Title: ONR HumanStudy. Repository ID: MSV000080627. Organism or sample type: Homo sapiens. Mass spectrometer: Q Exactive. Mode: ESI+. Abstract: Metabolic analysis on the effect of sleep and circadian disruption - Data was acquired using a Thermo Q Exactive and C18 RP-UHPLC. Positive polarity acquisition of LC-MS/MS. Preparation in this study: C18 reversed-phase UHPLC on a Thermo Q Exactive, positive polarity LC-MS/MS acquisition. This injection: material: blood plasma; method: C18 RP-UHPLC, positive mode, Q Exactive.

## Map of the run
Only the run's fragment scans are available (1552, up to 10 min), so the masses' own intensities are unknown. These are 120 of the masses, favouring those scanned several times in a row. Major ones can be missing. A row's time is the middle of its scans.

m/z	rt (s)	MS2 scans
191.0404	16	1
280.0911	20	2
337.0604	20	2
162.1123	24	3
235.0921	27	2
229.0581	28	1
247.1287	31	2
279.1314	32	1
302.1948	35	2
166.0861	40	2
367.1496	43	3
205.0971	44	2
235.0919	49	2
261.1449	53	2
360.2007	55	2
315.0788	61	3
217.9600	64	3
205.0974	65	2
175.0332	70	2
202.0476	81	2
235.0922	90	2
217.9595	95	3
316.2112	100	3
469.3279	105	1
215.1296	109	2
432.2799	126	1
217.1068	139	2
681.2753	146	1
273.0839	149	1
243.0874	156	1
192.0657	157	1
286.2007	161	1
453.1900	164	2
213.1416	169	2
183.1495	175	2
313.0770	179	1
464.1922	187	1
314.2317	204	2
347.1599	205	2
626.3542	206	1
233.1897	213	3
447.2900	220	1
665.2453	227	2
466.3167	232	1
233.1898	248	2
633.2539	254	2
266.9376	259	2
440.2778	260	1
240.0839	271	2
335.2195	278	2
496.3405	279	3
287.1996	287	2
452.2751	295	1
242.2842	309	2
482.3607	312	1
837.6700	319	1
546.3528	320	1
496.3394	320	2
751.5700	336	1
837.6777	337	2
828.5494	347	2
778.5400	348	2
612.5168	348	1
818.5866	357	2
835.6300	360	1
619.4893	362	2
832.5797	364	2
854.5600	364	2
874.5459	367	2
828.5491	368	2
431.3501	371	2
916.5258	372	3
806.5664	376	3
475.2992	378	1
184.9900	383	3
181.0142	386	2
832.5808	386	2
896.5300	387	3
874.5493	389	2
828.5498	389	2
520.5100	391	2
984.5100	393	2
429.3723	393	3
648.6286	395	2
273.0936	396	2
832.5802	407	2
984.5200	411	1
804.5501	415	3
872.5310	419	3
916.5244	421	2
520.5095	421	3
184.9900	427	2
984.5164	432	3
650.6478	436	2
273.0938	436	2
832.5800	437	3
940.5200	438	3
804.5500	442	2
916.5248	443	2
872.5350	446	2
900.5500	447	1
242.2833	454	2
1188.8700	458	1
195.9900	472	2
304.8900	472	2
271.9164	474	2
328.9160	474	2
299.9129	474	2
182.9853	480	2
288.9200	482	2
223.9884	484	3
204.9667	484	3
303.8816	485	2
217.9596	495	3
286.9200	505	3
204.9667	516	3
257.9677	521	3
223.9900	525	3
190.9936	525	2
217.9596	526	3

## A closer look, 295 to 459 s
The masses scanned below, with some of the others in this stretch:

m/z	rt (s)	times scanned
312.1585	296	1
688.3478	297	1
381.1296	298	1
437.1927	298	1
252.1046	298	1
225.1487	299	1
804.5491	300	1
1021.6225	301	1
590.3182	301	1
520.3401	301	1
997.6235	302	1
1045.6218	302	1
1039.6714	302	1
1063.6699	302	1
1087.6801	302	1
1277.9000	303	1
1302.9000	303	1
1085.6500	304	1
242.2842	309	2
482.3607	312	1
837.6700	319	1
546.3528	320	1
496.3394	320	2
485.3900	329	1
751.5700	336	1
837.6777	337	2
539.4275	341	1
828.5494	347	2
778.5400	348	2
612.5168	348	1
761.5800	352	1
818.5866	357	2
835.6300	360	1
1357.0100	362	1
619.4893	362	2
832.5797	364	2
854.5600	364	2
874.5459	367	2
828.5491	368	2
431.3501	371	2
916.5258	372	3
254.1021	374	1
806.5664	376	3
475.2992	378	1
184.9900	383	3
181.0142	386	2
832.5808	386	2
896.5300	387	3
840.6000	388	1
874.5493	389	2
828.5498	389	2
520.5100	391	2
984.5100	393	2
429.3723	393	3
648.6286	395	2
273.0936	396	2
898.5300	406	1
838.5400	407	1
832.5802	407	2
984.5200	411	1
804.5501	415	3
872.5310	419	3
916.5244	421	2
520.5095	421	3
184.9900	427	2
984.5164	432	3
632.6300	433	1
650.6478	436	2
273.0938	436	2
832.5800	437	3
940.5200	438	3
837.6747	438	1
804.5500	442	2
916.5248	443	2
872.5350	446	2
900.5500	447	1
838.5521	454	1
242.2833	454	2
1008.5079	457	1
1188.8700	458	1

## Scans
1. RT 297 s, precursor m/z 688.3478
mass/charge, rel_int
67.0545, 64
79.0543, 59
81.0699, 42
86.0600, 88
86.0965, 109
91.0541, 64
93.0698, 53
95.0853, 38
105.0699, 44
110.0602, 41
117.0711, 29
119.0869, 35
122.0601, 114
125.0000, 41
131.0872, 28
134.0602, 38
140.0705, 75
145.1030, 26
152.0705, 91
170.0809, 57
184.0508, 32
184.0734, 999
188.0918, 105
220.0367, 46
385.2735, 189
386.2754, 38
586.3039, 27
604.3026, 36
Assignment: Ion C33H55NO12P+, likely [M+H]+ of C33H54NO12P; structure open. This scan alone may not settle the call.
Assigned peaks: 67.0545 = C5H7+; 79.0543 = C6H7+; 81.0699 = C6H9+; 86.0600 = C4H8NO+; 86.0965 = C5H12N+; 91.0541 = C7H7+; 93.0698 = C7H9+; 105.0699 = C8H9+; 110.0602 = C6H8NO+; 122.0601 = C7H8NO+; 125.0000 = C2H6O4P+; 140.0705 = C7H10NO2+; 152.0705 = C8H10NO2+; 170.0809 = C8H12NO3+; 184.0734 = C5H15NO4P+; 188.0918 = C8H14NO4+; 220.0367 = C7H11NO5P+
Candidates for C33H54NO12P [M+H]+, with the chance of each: CCC=CCC=CCC=CCC=CCC=CCC=CCCC(=O)OCC(O)COP(=O)(O)OCCNCC1(O)OCC(O)C(O)C1O, p=0.26; CCC=CCC=CCC=CCC=CCC=CCC=CCCC(=O)OC(CO)COP(=O)(O)OCCNCC1(O)OCC(O)C(O)C1O, p=0.21; something else, p=0.53

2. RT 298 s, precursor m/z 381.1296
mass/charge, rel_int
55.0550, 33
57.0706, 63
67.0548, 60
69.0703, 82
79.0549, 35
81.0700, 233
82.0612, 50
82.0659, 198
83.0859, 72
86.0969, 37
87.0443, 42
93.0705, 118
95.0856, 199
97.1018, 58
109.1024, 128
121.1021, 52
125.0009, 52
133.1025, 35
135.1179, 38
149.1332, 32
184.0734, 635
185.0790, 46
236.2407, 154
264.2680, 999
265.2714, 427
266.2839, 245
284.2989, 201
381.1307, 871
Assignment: Small ions: 121.1021 C9H13+, 97.1018 C7H13+, 95.0856 C7H11+, 93.0705 C7H9+, 83.0859 C6H11+, 82.0659 C5H8N+, 81.0700 C6H9+, 69.0703 C5H9+, 67.0548 C5H7+, 57.0706 C4H9+.

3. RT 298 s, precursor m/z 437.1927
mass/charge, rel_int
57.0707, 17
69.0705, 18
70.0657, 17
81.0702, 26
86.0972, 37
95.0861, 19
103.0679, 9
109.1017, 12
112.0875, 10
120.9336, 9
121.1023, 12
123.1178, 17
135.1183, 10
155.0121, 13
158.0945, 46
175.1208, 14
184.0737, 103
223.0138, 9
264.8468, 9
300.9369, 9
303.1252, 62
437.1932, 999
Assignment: Small ions: 123.1178 C9H15+, 109.1017 C8H13+, 95.0861 C7H11+, 86.0972 C5H12N+, 81.0702 C6H9+, 70.0657 C4H8N+, 69.0705 C5H9+, 57.0707 C4H9+.

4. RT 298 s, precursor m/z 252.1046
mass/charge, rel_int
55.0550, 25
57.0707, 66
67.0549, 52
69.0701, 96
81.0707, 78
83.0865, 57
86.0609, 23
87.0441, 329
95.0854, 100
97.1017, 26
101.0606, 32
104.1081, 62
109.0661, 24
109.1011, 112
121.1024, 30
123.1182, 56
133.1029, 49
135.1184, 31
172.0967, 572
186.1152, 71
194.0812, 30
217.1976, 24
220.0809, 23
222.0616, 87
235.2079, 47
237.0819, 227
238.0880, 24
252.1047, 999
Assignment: Small ions: 109.1011 C8H13+, 101.0606 C5H9O2+, 95.0854 C7H11+, 87.0441 C4H7O2+, 83.0865 C6H11+, 81.0707 C6H9+, 69.0701 C5H9+, 67.0549 C5H7+, 57.0707 C4H9+.

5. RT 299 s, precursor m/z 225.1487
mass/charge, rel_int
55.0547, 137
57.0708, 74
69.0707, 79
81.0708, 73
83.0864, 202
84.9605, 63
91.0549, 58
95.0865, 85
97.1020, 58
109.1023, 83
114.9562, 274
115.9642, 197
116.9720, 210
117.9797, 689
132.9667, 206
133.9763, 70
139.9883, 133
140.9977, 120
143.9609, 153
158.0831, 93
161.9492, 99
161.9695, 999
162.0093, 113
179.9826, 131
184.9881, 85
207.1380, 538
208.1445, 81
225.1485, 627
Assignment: Tentative composition C13H21O3+. This spectrum alone may not be enough to confirm it. Much of the strong signal is not assigned to this ion.

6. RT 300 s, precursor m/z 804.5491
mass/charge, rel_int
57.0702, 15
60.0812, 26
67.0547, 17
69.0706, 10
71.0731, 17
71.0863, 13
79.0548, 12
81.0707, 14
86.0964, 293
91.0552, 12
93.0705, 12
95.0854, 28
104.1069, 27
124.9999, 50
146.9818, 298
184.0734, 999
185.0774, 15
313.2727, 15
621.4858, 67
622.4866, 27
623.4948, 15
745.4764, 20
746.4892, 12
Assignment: Tentative composition C44H80NNaO8P+. Class: Glycerophospholipids.
Assigned peaks: 86.0964 = C5H12N+; 146.9818 = C2H5NaO4P+

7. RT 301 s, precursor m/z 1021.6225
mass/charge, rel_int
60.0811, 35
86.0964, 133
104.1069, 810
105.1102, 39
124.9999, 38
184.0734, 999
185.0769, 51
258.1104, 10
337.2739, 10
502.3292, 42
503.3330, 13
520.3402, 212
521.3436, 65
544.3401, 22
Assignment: Small ions: 104.1069 C5H14NO+, 86.0964 C5H12N+.

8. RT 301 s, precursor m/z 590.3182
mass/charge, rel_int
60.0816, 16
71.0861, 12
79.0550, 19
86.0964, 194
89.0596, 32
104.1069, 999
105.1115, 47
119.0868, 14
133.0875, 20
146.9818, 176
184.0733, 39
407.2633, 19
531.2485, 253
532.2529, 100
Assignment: Tentatively the lipid LPC 22:6 (C30H50NO7P, [M+Na]+).
Assigned peaks: 86.0964 = C5H12N+; 104.1069 = C5H14NO+; 146.9818 = C2H5NaO4P+; 531.2485 = C27H41NaO7P+

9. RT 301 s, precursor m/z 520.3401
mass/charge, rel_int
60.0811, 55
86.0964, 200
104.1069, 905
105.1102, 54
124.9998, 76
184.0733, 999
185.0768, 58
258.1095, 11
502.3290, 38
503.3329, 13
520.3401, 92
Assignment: Level 3: LPC 18:2 | C26H50NO7P | [M+H]+. Double-bond position and branching are not determined.
Assigned peaks: 60.0811 = C3H10N+; 86.0964 = C5H12N+; 104.1069 = C5H14NO+; 124.9998 = C2H6O4P+; 184.0733 = C5H15NO4P+; 520.3401 = precursor

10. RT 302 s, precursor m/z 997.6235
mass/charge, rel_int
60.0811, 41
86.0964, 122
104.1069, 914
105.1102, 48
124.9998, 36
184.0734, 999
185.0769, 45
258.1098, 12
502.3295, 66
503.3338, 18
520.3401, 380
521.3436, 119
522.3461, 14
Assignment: Small ions: 104.1069 C5H14NO+, 86.0964 C5H12N+.

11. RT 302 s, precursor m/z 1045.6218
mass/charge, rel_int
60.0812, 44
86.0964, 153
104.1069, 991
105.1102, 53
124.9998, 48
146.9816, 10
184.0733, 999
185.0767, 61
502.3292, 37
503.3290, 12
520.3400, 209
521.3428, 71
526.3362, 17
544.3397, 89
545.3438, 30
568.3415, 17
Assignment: Small ions: 104.1069 C5H14NO+, 86.0964 C5H12N+.

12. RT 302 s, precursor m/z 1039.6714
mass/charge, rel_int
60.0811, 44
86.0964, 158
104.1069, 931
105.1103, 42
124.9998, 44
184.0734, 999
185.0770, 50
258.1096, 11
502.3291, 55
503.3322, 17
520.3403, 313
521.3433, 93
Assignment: Elutes with scan 9, and the two masses fit one molecule, C26H50NO7P, as [M+H]+ there and [2M+H]+ here. The ion is then C52H101N2O14P2+.
Assigned peaks: 60.0811 = C3H10N+; 86.0964 = C5H12N+; 104.1069 = C5H14NO+; 124.9998 = C2H6O4P+; 184.0734 = C5H15NO4P+

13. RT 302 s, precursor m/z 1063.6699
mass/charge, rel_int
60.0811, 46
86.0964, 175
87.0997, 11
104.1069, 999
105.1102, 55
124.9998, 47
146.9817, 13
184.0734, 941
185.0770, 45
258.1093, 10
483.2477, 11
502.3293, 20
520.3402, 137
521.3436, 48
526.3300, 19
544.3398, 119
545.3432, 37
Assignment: Small ions: 104.1069 C5H14NO+, 86.0964 C5H12N+.

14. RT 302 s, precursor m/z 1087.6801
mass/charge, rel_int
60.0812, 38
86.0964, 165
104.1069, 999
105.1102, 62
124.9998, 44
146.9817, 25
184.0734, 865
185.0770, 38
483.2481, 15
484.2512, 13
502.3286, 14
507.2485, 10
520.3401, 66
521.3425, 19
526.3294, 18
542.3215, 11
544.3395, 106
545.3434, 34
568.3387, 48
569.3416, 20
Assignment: Small ions: 104.1069 C5H14NO+, 86.0964 C5H12N+.

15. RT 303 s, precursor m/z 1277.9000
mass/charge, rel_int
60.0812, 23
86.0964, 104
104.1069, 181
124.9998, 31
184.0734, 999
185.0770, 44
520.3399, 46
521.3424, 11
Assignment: Small ions: 104.1069 C5H14NO+, 86.0964 C5H12N+.

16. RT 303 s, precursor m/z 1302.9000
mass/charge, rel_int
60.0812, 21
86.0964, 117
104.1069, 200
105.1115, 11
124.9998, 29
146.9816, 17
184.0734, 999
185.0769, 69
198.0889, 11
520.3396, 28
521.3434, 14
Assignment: Small ions: 104.1069 C5H14NO+, 86.0964 C5H12N+.

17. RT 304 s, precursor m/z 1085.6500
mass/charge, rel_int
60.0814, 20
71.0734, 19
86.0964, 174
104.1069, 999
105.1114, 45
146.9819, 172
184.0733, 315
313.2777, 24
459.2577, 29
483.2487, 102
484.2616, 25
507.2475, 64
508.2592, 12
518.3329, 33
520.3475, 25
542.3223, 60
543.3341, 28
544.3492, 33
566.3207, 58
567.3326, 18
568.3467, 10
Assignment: Tentative composition C54H100N2NaO14P2+.
Assigned peaks: 86.0964 = C5H12N+; 104.1069 = C5H14NO+; 146.9819 = C2H5NaO4P+

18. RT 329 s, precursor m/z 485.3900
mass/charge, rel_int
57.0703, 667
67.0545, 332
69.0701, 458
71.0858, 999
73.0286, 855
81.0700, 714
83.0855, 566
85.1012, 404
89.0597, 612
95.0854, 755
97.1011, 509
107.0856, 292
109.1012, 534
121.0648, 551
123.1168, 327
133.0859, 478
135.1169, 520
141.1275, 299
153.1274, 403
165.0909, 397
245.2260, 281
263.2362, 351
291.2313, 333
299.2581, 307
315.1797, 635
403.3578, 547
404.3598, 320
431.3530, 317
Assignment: Small ions: 135.1169 C10H15+, 123.1168 C9H15+, 109.1012 C8H13+, 107.0856 C8H11+, 97.1011 C7H13+, 95.0854 C7H11+, 89.0597 C4H9O2+, 85.1012 C6H13+, 83.0855 C6H11+, 81.0700 C6H9+, 73.0286 C3H5O2+, 71.0858 C5H11+, 69.0701 C5H9+, 67.0545 C5H7+, 57.0703 C4H9+.

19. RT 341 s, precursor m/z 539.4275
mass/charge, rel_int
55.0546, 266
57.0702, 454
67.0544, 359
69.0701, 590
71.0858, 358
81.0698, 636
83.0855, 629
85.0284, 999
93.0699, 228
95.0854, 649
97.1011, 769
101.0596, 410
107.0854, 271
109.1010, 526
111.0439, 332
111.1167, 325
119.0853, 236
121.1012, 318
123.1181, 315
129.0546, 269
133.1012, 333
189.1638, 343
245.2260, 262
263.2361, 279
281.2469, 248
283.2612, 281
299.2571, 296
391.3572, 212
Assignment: Tentative composition C32H59O6+. This ion alone may not settle the call.
Assigned peaks: 55.0546 = C4H7+; 57.0702 = C4H9+; 67.0544 = C5H7+; 69.0701 = C5H9+; 71.0858 = C5H11+; 81.0698 = C6H9+; 83.0855 = C6H11+; 85.0284 = C4H5O2+; 93.0699 = C7H9+; 95.0854 = C7H11+; 97.1011 = C7H13+; 101.0596 = C5H9O2+; 107.0854 = C8H11+; 109.1010 = C8H13+; 111.0439 = C6H7O2+; 111.1167 = C8H15+; 119.0853 = C9H11+; 121.1012 = C9H13+; 129.0546 = C6H9O3+; 133.1012 = C10H13+; 189.1638 = C14H21+; 245.2260 = C18H29+; 263.2361 = C18H31O+; 281.2469 = C18H33O2+; 283.2612 = C18H35O2+; 299.2571 = C18H35O3+; 391.3572 = C26H47O2+

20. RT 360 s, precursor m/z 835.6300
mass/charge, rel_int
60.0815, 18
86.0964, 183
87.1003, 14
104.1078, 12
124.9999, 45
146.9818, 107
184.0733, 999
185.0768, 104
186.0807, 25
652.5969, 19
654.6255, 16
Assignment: Tentative composition C48H88N2O7P+. This ion alone may not settle the call.
Assigned peaks: 86.0964 = C5H12N+; 124.9999 = C2H6O4P+; 184.0733 = C5H15NO4P+

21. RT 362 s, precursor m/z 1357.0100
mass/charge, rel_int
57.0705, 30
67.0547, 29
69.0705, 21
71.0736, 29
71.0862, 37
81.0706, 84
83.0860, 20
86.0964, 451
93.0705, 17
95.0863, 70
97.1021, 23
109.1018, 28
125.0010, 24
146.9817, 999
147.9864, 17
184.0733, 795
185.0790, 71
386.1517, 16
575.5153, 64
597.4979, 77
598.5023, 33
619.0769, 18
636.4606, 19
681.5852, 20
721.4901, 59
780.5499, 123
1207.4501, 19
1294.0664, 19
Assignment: Small ions: 95.0863 C7H11+, 86.0964 C5H12N+, 81.0706 C6H9+.

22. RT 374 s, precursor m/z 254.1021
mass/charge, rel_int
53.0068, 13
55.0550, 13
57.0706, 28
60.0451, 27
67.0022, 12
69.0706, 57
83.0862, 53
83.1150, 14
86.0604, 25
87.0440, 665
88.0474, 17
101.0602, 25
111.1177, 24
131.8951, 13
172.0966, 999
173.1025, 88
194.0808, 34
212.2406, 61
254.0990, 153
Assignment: Tentative formulas, best first: C12H16NO5+, score 0.84. If right, neutral C12H15NO5, [M+H]+. Assuming C12H16NO5+: peaks explained: 172.0966 C8H14NO3+, 87.0440 C4H7O2+, 83.0862 C6H11+, 69.0706 C5H9+.

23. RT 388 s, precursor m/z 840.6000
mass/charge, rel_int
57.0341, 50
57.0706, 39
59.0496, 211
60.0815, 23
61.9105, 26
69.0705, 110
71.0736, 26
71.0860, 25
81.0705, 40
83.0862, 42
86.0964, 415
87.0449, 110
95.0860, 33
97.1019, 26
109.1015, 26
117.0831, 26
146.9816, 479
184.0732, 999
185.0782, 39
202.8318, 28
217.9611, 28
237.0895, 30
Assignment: Small ions: 87.0449 C4H7O2+, 86.0964 C5H12N+, 69.0705 C5H9+, 59.0496 C3H7O+, 57.0341 C3H5O+.

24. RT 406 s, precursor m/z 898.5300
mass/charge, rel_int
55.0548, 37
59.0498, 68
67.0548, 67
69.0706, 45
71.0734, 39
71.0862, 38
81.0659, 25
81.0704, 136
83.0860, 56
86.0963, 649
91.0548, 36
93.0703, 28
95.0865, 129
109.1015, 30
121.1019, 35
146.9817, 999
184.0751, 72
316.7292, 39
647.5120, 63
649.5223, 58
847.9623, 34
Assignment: Small ions: 95.0865 C7H11+, 86.0963 C5H12N+, 83.0860 C6H11+, 81.0704 C6H9+, 67.0548 C5H7+, 59.0498 C3H7O+.

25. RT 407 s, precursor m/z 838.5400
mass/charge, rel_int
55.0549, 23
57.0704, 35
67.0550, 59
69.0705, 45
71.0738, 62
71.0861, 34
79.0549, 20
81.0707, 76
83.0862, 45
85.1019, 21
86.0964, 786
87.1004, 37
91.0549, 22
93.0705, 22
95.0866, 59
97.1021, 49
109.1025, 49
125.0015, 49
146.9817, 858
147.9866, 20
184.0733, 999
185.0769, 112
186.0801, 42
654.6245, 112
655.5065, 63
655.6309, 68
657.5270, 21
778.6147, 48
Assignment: Small ions: 86.0964 C5H12N+, 81.0707 C6H9+, 67.0550 C5H7+.

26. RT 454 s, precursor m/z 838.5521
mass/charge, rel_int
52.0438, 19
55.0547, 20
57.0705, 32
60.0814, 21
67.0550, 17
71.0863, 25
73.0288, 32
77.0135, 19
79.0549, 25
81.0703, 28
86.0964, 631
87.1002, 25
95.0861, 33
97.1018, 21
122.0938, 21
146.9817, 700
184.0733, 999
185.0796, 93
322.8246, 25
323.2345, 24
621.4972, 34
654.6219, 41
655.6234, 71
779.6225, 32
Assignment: Tentative composition C44H82NNaO10P+. This ion alone may not settle the call.
Assigned peaks: 86.0964 = C5H12N+; 146.9817 = C2H5NaO4P+

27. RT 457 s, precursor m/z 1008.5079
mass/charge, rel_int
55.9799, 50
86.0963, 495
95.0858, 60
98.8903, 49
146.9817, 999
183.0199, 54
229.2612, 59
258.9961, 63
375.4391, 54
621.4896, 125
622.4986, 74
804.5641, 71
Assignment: Small ions: 95.0858 C7H11+, 86.0963 C5H12N+.

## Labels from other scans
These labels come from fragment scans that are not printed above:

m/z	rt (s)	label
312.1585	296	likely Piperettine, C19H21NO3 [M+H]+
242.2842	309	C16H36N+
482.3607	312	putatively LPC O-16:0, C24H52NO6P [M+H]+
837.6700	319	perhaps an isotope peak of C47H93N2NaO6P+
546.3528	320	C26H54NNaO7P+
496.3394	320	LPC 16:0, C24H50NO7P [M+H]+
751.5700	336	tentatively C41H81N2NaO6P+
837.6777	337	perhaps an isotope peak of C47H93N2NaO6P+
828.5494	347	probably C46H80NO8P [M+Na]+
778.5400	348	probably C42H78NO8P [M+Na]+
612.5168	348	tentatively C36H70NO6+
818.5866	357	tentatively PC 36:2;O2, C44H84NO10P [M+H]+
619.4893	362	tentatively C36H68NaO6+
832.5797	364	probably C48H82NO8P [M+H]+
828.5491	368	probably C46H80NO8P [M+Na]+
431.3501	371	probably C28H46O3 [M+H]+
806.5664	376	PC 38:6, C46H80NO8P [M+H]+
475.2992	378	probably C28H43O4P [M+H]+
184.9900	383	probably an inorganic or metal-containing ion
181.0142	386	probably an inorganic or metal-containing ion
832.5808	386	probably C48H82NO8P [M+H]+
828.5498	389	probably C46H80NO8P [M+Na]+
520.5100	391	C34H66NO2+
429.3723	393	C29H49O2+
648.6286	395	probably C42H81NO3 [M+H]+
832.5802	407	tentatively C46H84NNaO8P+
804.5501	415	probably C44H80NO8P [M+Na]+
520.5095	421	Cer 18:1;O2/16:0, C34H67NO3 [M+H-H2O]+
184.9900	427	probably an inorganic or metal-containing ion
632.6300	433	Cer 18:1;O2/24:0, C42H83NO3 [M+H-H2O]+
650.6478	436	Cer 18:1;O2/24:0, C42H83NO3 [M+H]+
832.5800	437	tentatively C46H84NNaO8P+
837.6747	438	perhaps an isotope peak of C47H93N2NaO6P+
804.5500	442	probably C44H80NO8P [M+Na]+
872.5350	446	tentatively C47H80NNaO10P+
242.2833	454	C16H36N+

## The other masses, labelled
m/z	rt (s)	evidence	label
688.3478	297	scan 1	probably C33H54NO12P [M+H]+
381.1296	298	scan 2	unknown
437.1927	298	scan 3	unknown
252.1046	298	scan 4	unknown
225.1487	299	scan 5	tentatively C13H21O3+ (the spectrum may be mixed)
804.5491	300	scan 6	tentatively C44H80NNaO8P+
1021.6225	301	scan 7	unknown
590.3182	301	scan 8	tentatively LPC 22:6, C30H50NO7P [M+Na]+
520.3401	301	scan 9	LPC 18:2, C26H50NO7P [M+H]+
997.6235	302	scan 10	unknown
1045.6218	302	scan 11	unknown
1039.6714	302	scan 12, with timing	probably [2M+H]+ of the molecule that gives 520.3401 (LPC 18:2)
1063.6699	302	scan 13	unknown
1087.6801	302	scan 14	unknown
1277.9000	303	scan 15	unknown
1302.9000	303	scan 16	unknown
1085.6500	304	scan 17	tentatively C54H100N2NaO14P2+
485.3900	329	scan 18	unknown
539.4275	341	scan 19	tentatively C32H59O6+
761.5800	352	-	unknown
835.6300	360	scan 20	tentatively C48H88N2O7P+
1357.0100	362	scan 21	unknown
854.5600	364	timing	probably [M+Na]+ of the molecule that gives 832.5797 (C48H82NO8P)
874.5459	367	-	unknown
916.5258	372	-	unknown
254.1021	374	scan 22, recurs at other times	unknown (perhaps background, or a peak's tail)
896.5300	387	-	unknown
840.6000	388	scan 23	unknown
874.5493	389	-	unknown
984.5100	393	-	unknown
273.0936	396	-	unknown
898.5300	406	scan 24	unknown
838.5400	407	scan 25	unknown
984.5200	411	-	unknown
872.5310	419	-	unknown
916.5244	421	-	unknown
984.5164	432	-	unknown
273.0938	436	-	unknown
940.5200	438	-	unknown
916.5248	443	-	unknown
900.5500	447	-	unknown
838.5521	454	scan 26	tentatively C44H82NNaO10P+
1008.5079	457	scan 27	unknown
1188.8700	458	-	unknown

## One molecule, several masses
- At 301 s, 2 masses probably come from one molecule, LPC 18:2 (C26H50NO7P): 520.3401 [M+H]+ and 1039.6714 [2M+H]+.
- At 364 s, 2 masses probably come from one molecule, C48H82NO8P: 832.5797 [M+H]+ and 854.5600 [M+Na]+.